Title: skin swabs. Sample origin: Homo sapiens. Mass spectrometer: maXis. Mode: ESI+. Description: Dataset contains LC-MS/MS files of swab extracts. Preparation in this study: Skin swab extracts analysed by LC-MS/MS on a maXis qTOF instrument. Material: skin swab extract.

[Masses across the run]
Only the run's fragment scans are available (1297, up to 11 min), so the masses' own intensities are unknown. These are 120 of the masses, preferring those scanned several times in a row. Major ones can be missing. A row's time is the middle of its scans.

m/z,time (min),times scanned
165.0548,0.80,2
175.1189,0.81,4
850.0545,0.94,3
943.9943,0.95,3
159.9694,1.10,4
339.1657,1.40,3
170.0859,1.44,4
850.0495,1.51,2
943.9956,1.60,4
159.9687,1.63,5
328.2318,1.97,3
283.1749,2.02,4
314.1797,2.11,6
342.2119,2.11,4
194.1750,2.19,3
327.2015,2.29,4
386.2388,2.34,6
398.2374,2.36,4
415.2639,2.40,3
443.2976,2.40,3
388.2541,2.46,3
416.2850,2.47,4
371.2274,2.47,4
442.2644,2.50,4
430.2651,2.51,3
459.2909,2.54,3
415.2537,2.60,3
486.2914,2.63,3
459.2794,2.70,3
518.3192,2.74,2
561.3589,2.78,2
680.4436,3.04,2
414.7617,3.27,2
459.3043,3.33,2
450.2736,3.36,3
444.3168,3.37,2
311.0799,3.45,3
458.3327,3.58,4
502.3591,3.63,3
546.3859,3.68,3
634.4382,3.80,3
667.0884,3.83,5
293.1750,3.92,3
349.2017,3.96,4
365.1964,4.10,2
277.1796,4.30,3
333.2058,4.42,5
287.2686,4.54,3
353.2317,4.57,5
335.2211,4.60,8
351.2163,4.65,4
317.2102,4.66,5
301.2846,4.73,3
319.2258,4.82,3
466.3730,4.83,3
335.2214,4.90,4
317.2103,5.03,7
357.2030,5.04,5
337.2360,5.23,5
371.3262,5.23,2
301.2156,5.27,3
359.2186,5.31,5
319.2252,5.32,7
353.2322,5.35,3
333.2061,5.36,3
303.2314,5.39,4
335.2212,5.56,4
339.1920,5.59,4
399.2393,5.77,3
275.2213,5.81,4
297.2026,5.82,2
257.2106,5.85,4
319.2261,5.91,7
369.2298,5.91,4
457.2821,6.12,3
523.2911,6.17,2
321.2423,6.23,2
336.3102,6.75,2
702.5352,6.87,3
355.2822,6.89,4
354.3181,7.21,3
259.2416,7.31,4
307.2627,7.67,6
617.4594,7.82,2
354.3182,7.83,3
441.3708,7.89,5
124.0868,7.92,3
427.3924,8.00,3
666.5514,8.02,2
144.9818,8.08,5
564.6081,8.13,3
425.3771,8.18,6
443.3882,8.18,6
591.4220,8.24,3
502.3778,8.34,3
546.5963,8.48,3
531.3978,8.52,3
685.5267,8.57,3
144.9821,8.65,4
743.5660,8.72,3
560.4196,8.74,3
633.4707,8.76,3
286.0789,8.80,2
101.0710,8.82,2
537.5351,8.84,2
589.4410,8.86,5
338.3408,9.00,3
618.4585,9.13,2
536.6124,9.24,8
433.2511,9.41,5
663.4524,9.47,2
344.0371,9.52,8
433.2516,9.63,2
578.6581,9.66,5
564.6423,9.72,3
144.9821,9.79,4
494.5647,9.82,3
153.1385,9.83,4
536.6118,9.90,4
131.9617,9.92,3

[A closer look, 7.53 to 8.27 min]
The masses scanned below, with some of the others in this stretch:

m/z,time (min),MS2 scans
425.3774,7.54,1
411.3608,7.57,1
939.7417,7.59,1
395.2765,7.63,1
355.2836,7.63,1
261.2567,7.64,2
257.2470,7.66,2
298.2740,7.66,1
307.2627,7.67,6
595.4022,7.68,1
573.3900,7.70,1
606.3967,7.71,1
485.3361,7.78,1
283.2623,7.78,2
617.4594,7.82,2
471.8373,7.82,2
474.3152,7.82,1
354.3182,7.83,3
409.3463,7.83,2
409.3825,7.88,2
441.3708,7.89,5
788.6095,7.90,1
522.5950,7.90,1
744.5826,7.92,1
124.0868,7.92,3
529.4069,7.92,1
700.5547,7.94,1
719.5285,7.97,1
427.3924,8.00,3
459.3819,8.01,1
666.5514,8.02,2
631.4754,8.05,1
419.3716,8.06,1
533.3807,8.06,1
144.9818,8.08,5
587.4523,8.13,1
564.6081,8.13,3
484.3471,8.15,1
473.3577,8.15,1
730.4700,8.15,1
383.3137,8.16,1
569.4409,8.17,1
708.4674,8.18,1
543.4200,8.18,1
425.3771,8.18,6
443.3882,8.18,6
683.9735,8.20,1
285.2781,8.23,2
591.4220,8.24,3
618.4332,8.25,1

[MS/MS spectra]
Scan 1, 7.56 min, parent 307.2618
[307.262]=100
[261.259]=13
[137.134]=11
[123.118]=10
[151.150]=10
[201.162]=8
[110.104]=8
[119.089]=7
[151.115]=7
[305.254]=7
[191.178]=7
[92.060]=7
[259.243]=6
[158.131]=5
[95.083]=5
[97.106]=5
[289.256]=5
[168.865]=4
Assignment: Ion formula C20H35O2+; adduct and structure open.

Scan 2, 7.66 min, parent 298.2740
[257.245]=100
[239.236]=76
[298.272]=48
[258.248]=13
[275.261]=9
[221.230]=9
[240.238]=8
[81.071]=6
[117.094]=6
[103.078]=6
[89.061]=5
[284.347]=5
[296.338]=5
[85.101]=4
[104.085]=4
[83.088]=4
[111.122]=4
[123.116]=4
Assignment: Ion formula C18H36NO2+; adduct and structure open.
Peak assignments:
- m/z 298.272 C18H36NO2+ (precursor)
- m/z 257.245 C16H33O2+
- m/z 239.236 C16H31O+
- m/z 85.101 C6H13+
- m/z 81.071 C6H9+

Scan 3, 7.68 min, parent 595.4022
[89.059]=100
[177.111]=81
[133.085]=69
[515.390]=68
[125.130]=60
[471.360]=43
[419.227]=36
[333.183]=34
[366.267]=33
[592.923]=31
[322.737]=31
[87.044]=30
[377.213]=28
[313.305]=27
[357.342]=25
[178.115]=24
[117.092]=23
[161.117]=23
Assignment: Low-mass fragments fit 125.130 C9H17+, 89.059 C4H9O2+, 87.044 C4H7O2+. Often a marker: 89.059 (polyethylene glycol unit); isomers are possible.

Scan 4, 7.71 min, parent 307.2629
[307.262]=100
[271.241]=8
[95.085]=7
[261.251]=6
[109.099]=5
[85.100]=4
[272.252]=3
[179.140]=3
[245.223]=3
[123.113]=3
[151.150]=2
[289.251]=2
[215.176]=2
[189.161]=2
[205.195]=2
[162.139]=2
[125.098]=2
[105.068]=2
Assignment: Ion formula C20H35O2+; adduct and structure open.
Peak assignments:
- m/z 289.251 C20H33O+
- m/z 271.241 C20H31+
- m/z 245.223 C18H29+
- m/z 205.195 C15H25+
- m/z 125.098 C8H13O+
- m/z 109.099 C8H13+
- m/z 95.085 C7H11+
- m/z 85.100 C6H13+

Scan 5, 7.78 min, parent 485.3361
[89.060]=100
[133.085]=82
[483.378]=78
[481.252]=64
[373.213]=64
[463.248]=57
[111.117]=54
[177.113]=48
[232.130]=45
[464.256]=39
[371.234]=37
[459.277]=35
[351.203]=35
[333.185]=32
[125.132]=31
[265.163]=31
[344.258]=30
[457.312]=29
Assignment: Low-mass fragments fit 125.132 C9H17+, 111.117 C8H15+, 89.060 C4H9O2+. Often a marker: 89.060 (polyethylene glycol unit); isomers are possible.

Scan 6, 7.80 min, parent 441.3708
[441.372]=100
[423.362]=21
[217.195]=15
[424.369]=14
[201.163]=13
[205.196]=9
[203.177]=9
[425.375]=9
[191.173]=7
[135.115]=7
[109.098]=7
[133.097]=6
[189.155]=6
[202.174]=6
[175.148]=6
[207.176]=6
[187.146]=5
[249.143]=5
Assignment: Ion formula C30H49O2+; adduct and structure open.
Peak assignments:
- m/z 441.372 C30H49O2+ (precursor)
- m/z 423.362 C30H47O+
- m/z 217.195 C16H25+
- m/z 207.176 C14H23O+
- m/z 205.196 C15H25+
- m/z 203.177 C15H23+
- m/z 201.163 C15H21+
- m/z 187.146 C14H19+
- m/z 175.148 C13H19+
- m/z 135.115 C10H15+

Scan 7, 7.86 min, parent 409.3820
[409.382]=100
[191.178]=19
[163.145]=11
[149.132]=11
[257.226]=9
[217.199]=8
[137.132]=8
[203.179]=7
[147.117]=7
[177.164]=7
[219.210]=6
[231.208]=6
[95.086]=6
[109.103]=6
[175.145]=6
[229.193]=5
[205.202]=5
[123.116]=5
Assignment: Ion formula C30H49+; adduct and structure open.
Peak assignments:
- m/z 409.382 C30H49+ (precursor)
- m/z 257.226 C19H29+
- m/z 229.193 C17H25+
- m/z 219.210 C16H27+
- m/z 203.179 C15H23+
- m/z 191.178 C14H23+
- m/z 177.164 C13H21+
- m/z 149.132 C11H17+
- m/z 147.117 C11H15+
- m/z 137.132 C10H17+
- m/z 123.116 C9H15+
- m/z 95.086 C7H11+
Ranked candidates:
- beta-amyrin, CC1(C)CCC2(C)CCC3(C)C(=CCC4C5(C)CCC(O)C(C)(C)C5CCC43C)C2C1 as [M+H-H2O]+ 0.07
- Dammarenediol II, CC(C)=CCCC(C)(O)C1CCC2(C)C1CCC1C3(C)CCC(O)C(C)(C)C3CCC12C as [M+H-2H2O]+ 0.06
- not listed 0.87

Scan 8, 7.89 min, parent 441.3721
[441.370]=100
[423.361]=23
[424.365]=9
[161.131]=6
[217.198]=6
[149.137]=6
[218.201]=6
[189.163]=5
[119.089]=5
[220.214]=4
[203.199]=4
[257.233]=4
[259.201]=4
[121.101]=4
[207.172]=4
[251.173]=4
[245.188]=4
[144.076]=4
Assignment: Ion formula C30H49O2+; adduct and structure open.
Peak assignments:
- m/z 441.370 C30H49O2+ (precursor)
- m/z 423.361 C30H47O+
- m/z 245.188 C17H25O+
- m/z 207.172 C14H23O+
- m/z 203.199 C12H27O2+
- m/z 189.163 C14H21+
- m/z 161.131 C12H17+
- m/z 121.101 C9H13+
Ranked candidates:
- soyasapogenol B, CC1(C)CC(O)C2(C)CCC3(C)C(=CCC4C5(C)CCC(O)C(C)(CO)C5CCC43C)C2C1 as [M+H-H2O]+ 0.06
- Soyaspongenol C, CC1(C)C=CC2(C)CCC3(C)C(=CCC4C5(C)CCC(O)C(C)(CO)C5CCC43C)C2C1 as [M+H]+ 0.04
- CC(=O)C=CCCC(C)C1CCC2(C)C3CCC4C(C)(C)C(O)CCC45CC35CCC12C as [M+H]+ 0.03
- not listed 0.87

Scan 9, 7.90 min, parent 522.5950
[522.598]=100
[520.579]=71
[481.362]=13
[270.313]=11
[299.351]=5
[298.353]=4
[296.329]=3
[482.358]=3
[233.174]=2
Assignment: Ion formula probably C36H76N+.

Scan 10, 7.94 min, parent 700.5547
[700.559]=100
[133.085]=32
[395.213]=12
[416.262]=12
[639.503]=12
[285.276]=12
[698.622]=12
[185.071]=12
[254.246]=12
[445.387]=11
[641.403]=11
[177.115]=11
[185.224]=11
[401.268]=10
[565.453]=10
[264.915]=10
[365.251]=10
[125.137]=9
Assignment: Ion formula probably C36H78NO11+. This scan alone may not settle the call.

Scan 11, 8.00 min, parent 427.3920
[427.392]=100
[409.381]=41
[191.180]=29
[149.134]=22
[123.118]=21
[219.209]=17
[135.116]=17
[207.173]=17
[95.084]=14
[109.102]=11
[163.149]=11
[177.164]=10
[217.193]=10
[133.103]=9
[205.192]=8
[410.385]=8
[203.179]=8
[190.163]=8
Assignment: Ion C30H51O+, likely [M+H]+ of C30H50O; structure open. Class: Prenol lipids.
Peak assignments:
- m/z 427.392 C30H51O+ (precursor)
- m/z 409.381 C30H49+
- m/z 219.209 C16H27+
- m/z 217.193 C16H25+
- m/z 207.173 C14H23O+
- m/z 203.179 C15H23+
- m/z 191.180 C14H23+
- m/z 177.164 C13H21+
- m/z 163.149 C12H19+
- m/z 149.134 C11H17+
- m/z 135.116 C10H15+
- m/z 123.118 C9H15+
- m/z 109.102 C8H13+
- m/z 95.084 C7H11+
Ranked candidates for C30H50O [M+H]+:
- Friedelin, CC1C(=O)CCC2C1(C)CCC1C2(C)CCC2(C)C3CC(C)(C)CCC3(C)CCC12C 0.39
- beta-amyrin, CC1(C)CCC2(C)CCC3(C)C(=CCC4C5(C)CCC(O)C(C)(C)C5CCC43C)C2C1 0.06
- hopenol B, C=C(C)C1CCC2(C)C1CCC1(C)C2CCC2C3(C)CCC(O)C(C)(C)C3CCC21C 0.05
- lanosterol, CC(C)=CCCC(C)C1CCC2(C)C3=C(CCC12C)C1(C)CCC(O)C(C)(C)C1CC3 0.04
- not listed 0.46

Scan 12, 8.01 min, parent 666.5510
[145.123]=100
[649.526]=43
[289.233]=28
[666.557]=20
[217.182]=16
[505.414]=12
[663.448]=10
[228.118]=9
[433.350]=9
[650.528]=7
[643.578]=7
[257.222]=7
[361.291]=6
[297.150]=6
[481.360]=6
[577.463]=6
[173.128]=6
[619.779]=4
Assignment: Ion C36H76NO9+, likely [M+NH4]+ of C36H72O9; structure open.
Peak assignments:
- m/z 666.557 C36H76NO9+ (precursor)
- m/z 649.526 C36H73O9+
- m/z 577.463 C32H65O8+
- m/z 505.414 C28H57O7+
- m/z 433.350 C24H49O6+
- m/z 145.123 C8H17O2+
Ranked candidates for C36H72O9 [M+NH4]+:
- 1,6,11,16,21,26,31,36,41-nonaoxacyclopentatetracontane, C1CCOCCCCOCCCCOCCCCOCCCCOCCCCOCCCCOCCCCOCCCCOC1 0.47
- CCC1COC(CC)COC(CC)COC(CC)COC(CC)COC(CC)COC(CC)COC(CC)COC(CC)CO1 (in silico) 0.03
- not listed 0.50

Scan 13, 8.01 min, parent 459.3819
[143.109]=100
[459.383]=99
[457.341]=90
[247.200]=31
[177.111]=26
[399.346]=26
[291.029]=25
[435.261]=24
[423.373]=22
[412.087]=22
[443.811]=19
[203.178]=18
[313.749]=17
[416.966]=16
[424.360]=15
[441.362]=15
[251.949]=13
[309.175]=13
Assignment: Ion formula probably C30H51O3+. This scan alone may not settle the call. Much of the strong signal is not assigned to this ion.

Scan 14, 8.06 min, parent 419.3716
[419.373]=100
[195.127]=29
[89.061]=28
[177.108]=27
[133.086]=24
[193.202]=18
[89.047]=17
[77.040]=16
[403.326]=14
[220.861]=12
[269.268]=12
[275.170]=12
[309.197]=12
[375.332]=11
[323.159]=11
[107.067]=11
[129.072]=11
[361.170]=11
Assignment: Ion formula probably C24H51O5+. This scan alone may not settle the call.

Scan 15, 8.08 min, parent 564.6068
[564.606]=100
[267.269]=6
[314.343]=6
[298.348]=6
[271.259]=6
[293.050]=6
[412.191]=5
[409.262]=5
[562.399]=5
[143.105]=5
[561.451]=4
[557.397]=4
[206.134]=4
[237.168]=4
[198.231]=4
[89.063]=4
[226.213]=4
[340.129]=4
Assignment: Ion formula probably C38H78NO+. This scan alone may not settle the call.

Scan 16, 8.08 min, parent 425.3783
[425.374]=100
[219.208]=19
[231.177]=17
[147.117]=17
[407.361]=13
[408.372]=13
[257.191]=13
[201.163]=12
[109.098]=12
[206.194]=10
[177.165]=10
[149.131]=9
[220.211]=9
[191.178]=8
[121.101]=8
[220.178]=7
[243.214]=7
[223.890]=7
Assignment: Ion formula C30H49O+; adduct and structure open.
Peak assignments:
- m/z 425.374 C30H49O+ (precursor)
- m/z 257.191 C18H25O+
- m/z 231.177 C16H23O+
- m/z 219.208 C16H27+
- m/z 201.163 C15H21+
- m/z 191.178 C14H23+
- m/z 177.165 C13H21+
- m/z 149.131 C11H17+
- m/z 147.117 C11H15+
- m/z 121.101 C9H13+
Ranked candidates:
- Lupenone, C=C(C)C1CCC2(C)CCC3(C)C(CCC4C5(C)CCC(=O)C(C)(C)C5CCC43C)C12 as [M+H]+ 0.08
- Dipterocarpol, CC(C)=CCCC(C)(O)C1CCC2(C)C1CCC1C3(C)CCC(=O)C(C)(C)C3CCC12C as [M+H-H2O]+ 0.04
- not listed 0.88

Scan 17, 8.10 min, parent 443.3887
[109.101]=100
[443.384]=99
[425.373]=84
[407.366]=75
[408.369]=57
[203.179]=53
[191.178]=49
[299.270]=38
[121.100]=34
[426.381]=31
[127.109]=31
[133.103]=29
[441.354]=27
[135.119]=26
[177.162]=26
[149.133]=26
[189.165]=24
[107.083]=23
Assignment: Ion formula C30H51O2+; adduct and structure open.
Peak assignments:
- m/z 443.384 C30H51O2+ (precursor)
- m/z 425.373 C30H49O+
- m/z 407.366 C30H47+
- m/z 299.270 C22H35+
- m/z 203.179 C15H23+
- m/z 191.178 C14H23+
- m/z 189.165 C14H21+
- m/z 177.162 C13H21+
- m/z 149.133 C11H17+
- m/z 133.103 C10H13+
- m/z 121.100 C9H13+
- m/z 109.101 C8H13+

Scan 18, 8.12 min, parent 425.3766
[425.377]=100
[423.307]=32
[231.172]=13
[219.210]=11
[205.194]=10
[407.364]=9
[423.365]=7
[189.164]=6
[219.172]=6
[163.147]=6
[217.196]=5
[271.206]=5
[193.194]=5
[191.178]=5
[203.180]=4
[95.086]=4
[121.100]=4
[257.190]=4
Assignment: Ion C30H49O+, likely [M+H]+ of C30H48O; structure open. This scan alone may not settle the call.
Peak assignments:
- m/z 425.377 C30H49O+ (precursor)
- m/z 407.364 C30H47+
- m/z 271.206 C19H27O+
- m/z 257.190 C18H25O+
- m/z 231.172 C16H23O+
- m/z 219.210 C16H27+
- m/z 219.172 C15H23O+
- m/z 217.196 C16H25+
- m/z 205.194 C15H25+
- m/z 203.180 C15H23+
- m/z 193.194 C14H25+
- m/z 191.178 C14H23+
- m/z 189.164 C14H21+
- m/z 163.147 C12H19+
- m/z 121.100 C9H13+
- m/z 95.086 C7H11+

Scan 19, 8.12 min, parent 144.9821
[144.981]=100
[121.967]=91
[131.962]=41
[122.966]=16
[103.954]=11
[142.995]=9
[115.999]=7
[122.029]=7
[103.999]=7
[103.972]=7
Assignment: Likely inorganic or metal-containing ion.

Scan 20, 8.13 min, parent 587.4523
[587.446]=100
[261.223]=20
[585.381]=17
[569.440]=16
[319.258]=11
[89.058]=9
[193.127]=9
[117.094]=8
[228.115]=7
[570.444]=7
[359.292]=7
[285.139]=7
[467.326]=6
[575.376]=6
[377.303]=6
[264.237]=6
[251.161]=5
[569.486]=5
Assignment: Precursor loses H2O to 569.440.

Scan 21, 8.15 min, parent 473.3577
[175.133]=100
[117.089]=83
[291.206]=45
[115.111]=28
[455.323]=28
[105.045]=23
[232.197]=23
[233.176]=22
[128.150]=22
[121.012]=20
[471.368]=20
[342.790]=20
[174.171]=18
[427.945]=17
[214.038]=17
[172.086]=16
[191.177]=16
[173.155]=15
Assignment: Ion formula probably C30H49O4+. This scan alone may not settle the call. Much of the strong signal is not assigned to this ion.

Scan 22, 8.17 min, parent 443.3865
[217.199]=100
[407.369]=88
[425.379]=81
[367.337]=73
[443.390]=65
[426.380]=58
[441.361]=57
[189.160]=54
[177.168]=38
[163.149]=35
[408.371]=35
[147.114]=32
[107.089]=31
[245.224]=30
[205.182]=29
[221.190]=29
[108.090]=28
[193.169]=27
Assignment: Ion formula probably C30H51O2+. Much of the strong signal is not assigned to this ion.

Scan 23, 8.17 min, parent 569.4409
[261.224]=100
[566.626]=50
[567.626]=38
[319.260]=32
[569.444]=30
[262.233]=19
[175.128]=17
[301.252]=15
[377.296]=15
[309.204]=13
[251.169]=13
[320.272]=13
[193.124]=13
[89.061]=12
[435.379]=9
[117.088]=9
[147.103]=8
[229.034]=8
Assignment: Ion formula probably C33H61O7+.
Peak assignments:
- m/z 569.444 C33H61O7+ (precursor)
- m/z 435.379 C28H51O3+
- m/z 319.260 C21H35O2+
- m/z 309.204 C18H29O4+
- m/z 301.252 C21H33O+
- m/z 261.224 C18H29O+
- m/z 193.124 C12H17O2+
- m/z 147.103 C7H15O3+
Ranked candidates for C33H60O7 [M+H]+:
- CCCCCCCCCc1ccc(OCC(C)OCC(C)OCC(C)OCC(C)OCC(C)OCC(C)O)cc1 0.12
- not listed 0.88

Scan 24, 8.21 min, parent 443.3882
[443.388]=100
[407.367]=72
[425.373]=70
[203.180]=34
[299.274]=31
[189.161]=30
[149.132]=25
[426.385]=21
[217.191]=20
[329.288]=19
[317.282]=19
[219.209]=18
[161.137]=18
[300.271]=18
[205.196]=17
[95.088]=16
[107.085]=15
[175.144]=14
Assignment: Ion formula C30H51O2+; adduct and structure open.
Peak assignments:
- m/z 443.388 C30H51O2+ (precursor)
- m/z 425.373 C30H49O+
- m/z 407.367 C30H47+
- m/z 317.282 C22H37O+
- m/z 299.274 C22H35+
- m/z 219.209 C16H27+
- m/z 205.196 C15H25+
- m/z 203.180 C15H23+
- m/z 149.132 C11H17+
- m/z 107.085 C8H11+

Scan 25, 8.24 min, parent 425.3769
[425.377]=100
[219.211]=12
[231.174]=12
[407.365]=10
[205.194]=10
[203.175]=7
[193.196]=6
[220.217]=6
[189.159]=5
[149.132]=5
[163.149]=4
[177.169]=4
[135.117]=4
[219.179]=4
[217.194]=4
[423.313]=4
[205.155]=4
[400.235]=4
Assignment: Ion formula C30H49O+; adduct and structure open.
Peak assignments:
- m/z 425.377 C30H49O+ (precursor)
- m/z 407.365 C30H47+
- m/z 231.174 C16H23O+
- m/z 219.211 C16H27+
- m/z 217.194 C16H25+
- m/z 205.194 C15H25+
- m/z 193.196 C14H25+
- m/z 163.149 C12H19+
- m/z 149.132 C11H17+
- m/z 135.117 C10H15+
Ranked candidates:
- Uvaol, CC1CCC2(CO)CCC3(C)C(=CCC4C5(C)CCC(O)C(C)(C)C5CCC43C)C2C1C as [M+H-H2O]+ 0.06
- CC1(C)CCC2(C)CCC3(C)C(=CCC4C5(C)C(O)C=CC(C)(C)C5CCC43C)C2C1 as [M+H]+ 0.05
- C=C(C)C1CCCC2=CCC3(C)C(CCC4C5(C)CCC(O)C(C)(C)C5CCC43C)C21 as [M+H]+ 0.04
- not listed 0.85

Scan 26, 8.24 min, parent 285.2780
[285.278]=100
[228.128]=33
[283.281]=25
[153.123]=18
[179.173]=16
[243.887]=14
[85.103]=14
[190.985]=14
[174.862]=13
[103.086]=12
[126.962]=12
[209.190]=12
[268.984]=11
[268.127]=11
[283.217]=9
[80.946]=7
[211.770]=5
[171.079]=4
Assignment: Ion formula C18H37O2+; adduct and structure open. This scan alone may not settle the call. Much of the strong signal is not assigned to this ion.

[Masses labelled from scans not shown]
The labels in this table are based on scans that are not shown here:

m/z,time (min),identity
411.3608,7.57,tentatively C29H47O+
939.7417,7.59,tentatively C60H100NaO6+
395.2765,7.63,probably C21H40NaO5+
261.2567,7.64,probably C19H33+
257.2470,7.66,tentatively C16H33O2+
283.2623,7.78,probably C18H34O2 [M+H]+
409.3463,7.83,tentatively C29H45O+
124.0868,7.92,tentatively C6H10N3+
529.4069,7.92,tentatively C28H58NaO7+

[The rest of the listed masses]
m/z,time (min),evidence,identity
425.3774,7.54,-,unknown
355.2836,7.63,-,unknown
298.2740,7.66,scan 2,C18H36NO2+
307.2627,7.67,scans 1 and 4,probably C20H35O2+
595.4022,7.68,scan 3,unknown
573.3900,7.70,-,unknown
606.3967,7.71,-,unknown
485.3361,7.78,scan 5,unknown
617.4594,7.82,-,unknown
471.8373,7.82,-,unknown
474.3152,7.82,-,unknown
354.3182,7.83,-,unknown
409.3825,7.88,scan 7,C30H49+
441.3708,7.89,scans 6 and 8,C30H49O2+
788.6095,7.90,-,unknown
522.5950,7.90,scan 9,tentatively C36H76N+
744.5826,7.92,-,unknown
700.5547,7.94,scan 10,tentatively C36H78NO11+
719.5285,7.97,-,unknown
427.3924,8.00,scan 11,probably C30H50O [M+H]+
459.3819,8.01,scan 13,tentatively C30H51O3+ (the spectrum may be mixed)
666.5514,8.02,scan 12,probably C36H72O9 [M+NH4]+
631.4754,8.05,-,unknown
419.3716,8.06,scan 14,tentatively C24H51O5+
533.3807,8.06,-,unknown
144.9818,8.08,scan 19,probably an inorganic or metal-containing ion
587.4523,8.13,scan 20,unknown
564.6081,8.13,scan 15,tentatively C38H78NO+
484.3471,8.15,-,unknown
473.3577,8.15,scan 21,tentatively C30H49O4+ (the spectrum may be mixed)
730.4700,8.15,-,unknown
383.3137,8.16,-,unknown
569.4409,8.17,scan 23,tentatively C33H61O7+
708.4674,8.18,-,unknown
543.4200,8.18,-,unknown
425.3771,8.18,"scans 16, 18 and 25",probably C30H48O [M+H]+
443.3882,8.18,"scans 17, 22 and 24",C30H51O2+
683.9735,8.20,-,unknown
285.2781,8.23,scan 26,probably C18H37O2+ (the spectrum may be mixed)
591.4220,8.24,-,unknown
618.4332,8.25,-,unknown